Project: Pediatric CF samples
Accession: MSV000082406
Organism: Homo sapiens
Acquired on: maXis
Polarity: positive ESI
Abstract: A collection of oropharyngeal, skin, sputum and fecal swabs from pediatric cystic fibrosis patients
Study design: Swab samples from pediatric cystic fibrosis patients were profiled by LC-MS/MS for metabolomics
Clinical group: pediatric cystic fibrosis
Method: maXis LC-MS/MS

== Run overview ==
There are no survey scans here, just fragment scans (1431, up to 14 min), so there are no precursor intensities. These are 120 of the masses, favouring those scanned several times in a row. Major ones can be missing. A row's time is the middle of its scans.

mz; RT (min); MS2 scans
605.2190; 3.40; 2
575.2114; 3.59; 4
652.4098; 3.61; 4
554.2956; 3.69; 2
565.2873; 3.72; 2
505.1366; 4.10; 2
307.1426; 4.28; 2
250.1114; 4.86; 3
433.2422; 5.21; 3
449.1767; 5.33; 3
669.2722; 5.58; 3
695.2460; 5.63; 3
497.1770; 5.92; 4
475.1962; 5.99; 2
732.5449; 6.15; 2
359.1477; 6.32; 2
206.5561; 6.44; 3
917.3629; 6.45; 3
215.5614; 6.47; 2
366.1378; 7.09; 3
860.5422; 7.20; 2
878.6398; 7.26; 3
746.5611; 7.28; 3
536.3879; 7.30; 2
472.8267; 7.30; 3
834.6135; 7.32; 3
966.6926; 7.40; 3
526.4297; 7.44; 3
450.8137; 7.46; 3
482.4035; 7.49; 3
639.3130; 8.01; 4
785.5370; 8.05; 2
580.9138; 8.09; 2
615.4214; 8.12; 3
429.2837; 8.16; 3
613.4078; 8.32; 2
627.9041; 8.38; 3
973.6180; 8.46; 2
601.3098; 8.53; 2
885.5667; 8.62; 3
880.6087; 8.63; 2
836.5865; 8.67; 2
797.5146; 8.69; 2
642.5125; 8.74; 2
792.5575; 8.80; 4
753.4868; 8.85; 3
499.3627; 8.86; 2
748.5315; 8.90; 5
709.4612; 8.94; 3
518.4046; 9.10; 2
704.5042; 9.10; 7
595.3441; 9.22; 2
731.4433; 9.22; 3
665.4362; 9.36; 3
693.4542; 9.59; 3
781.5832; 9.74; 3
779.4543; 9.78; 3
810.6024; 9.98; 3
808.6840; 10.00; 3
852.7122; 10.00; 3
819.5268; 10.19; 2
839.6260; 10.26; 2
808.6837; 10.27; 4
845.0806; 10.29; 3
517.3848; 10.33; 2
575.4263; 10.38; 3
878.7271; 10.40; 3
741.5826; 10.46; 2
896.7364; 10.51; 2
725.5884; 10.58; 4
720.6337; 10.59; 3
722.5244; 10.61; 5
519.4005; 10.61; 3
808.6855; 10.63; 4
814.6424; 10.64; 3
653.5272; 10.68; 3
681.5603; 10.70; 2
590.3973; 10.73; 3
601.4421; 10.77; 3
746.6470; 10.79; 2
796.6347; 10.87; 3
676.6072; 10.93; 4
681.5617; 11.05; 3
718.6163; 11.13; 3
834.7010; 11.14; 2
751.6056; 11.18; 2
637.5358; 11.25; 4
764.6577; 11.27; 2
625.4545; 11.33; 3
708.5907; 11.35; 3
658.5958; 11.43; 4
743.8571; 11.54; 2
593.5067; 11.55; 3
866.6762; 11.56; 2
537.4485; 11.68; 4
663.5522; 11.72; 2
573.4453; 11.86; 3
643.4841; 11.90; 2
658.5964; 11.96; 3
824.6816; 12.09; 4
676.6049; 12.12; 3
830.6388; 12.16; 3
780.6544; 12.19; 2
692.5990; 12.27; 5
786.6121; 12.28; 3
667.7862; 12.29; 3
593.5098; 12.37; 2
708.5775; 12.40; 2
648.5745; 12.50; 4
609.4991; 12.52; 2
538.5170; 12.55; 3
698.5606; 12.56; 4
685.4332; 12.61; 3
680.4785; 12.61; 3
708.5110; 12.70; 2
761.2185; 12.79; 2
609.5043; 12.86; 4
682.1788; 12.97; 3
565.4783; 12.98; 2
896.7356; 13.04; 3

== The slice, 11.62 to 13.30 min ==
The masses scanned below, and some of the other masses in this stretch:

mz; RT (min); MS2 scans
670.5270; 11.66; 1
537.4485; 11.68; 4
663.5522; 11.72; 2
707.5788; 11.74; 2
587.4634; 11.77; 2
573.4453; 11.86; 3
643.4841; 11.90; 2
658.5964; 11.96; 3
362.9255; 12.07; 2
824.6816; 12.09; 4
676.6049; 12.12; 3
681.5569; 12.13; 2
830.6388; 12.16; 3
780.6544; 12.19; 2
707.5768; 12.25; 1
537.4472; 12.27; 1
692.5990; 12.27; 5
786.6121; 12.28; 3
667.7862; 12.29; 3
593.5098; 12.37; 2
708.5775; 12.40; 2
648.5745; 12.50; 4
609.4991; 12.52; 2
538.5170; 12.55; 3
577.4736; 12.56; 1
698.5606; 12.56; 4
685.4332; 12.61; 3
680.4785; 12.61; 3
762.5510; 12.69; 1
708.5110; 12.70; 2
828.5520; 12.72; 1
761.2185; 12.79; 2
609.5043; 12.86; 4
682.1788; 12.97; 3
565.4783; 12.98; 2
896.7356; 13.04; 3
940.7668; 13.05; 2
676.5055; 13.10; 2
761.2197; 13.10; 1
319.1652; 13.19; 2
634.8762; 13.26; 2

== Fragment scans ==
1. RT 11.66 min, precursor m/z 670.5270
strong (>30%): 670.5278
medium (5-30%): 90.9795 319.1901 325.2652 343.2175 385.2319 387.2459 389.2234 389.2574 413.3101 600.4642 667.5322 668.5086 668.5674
Unassigned.

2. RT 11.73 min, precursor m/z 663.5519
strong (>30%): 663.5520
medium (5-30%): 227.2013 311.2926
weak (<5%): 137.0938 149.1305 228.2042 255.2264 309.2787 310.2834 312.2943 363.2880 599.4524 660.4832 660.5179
Tentative composition C41H75O6+. A better scan would help confirm this.

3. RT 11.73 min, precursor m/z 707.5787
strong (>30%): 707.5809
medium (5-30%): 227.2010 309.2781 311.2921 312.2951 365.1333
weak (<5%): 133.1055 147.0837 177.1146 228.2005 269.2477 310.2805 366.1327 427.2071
Tentative composition C43H79O7+. Estimated probability 0.66.
Assigned peaks:
227.2010: C14H27O2+
269.2477: C17H33O2+
309.2781: C20H37O2+
311.2921: C20H39O2+
707.5809: precursor

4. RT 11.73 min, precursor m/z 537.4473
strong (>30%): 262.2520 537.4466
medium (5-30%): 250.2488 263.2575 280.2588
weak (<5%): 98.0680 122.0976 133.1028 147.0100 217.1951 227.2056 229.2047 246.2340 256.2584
Ion formula C31H62NaO5+; adduct and structure open. Another ion of the same compound would help confirm this.

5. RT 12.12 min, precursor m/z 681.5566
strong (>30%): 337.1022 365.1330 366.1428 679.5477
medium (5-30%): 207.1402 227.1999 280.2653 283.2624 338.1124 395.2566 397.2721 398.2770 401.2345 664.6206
Not annotated.

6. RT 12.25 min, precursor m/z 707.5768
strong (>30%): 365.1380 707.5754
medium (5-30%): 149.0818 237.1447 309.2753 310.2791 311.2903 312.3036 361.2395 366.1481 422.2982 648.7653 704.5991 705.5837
By mass alone: 149.0818 C7H9N4+.

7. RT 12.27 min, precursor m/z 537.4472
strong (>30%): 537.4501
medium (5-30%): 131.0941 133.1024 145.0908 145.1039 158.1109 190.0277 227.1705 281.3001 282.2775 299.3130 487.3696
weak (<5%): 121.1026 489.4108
Ion formula C31H62NaO5+; adduct and structure open. Another ion of the same compound would help confirm this.

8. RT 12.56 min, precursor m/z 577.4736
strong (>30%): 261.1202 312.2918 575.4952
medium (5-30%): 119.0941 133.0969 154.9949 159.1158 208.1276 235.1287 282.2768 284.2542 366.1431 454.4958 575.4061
By mass alone: 159.1158 C12H15+, 133.0969 C5H13N2O2+.

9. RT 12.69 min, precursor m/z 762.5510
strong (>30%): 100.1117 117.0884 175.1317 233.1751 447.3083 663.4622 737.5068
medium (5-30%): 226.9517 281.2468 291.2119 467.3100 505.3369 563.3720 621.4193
By mass alone: 100.1117 C6H14N+.

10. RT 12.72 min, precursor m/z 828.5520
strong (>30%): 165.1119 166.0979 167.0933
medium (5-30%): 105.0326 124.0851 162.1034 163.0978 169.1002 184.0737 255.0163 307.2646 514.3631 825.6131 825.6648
Tentative composition C48H79NO8P+. Estimated probability 0.60.
Assigned peaks:
105.0326: C7H5O+
163.0978: C10H13NO+•
165.1119: C7H17O4+
167.0933: C9H13NO2+•
169.1002: C13H13+
184.0737: C5H15NO4P+
514.3631: C28H53NO5P+

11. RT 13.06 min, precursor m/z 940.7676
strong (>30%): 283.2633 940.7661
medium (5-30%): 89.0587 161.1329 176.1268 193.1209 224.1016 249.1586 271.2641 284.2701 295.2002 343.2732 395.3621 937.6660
By mass alone: 89.0587 C4H9O2+.

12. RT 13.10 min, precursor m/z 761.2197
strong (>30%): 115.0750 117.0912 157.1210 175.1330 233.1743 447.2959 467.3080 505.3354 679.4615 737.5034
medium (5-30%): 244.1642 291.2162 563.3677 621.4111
By mass alone: 117.0912 C6H13O2+, 115.0750 C6H11O2+.

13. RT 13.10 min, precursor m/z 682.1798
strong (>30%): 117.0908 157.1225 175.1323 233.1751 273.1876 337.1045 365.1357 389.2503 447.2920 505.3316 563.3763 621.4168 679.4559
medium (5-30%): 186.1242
By mass alone: 157.1225 C9H17O2+, 117.0908 C6H13O2+.

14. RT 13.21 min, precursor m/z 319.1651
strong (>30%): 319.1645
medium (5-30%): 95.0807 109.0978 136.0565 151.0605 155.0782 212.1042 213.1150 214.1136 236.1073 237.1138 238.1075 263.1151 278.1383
Candidate ion formulas, none certain: C17H23N2O4+ 0.09.

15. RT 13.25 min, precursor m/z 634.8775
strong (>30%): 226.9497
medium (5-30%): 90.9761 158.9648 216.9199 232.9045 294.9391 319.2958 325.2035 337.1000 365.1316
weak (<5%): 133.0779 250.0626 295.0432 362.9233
Reads as salt cluster ion. Estimated probability 0.80.

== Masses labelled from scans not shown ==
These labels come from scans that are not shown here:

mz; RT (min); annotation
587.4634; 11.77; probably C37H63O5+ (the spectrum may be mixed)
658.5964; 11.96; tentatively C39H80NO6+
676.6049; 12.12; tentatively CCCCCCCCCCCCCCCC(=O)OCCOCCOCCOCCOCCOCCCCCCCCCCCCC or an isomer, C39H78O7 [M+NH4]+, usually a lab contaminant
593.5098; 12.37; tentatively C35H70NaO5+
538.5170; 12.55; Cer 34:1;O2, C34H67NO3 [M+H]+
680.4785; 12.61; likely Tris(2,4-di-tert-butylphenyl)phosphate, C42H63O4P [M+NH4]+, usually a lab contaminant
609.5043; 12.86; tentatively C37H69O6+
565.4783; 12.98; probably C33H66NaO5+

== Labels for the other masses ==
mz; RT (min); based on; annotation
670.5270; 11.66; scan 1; unknown
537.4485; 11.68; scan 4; probably C31H62NaO5+
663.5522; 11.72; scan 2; tentatively C41H75O6+
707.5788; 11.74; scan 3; tentatively C43H79O7+
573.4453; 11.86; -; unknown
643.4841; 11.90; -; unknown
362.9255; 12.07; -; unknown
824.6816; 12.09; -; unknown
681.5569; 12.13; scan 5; unknown
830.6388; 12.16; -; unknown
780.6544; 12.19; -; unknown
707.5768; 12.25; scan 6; unknown
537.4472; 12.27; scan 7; probably C31H62NaO5+
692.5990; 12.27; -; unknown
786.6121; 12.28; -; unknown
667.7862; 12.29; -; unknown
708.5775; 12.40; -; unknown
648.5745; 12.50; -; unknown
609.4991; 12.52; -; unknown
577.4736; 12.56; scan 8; unknown
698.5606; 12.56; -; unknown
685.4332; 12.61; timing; probably [M+Na]+ of the molecule that gives 680.4785 (likely Tris(2,4-di-tert-butylphenyl)phosphate), usually a lab contaminant
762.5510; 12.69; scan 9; unknown
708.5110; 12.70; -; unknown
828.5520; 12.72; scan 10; tentatively C48H79NO8P+
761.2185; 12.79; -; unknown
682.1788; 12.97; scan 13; unknown
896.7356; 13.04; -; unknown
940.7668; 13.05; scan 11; unknown
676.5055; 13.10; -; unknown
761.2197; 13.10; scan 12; unknown
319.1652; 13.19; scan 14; unknown
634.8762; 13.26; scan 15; probably a salt cluster ion

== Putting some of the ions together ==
- At 12.61 min, 2 masses probably come from one molecule, likely Tris(2,4-di-tert-butylphenyl)phosphate (C42H63O4P), usually a lab contaminant: 680.4785 [M+NH4]+ and 685.4332 [M+Na]+.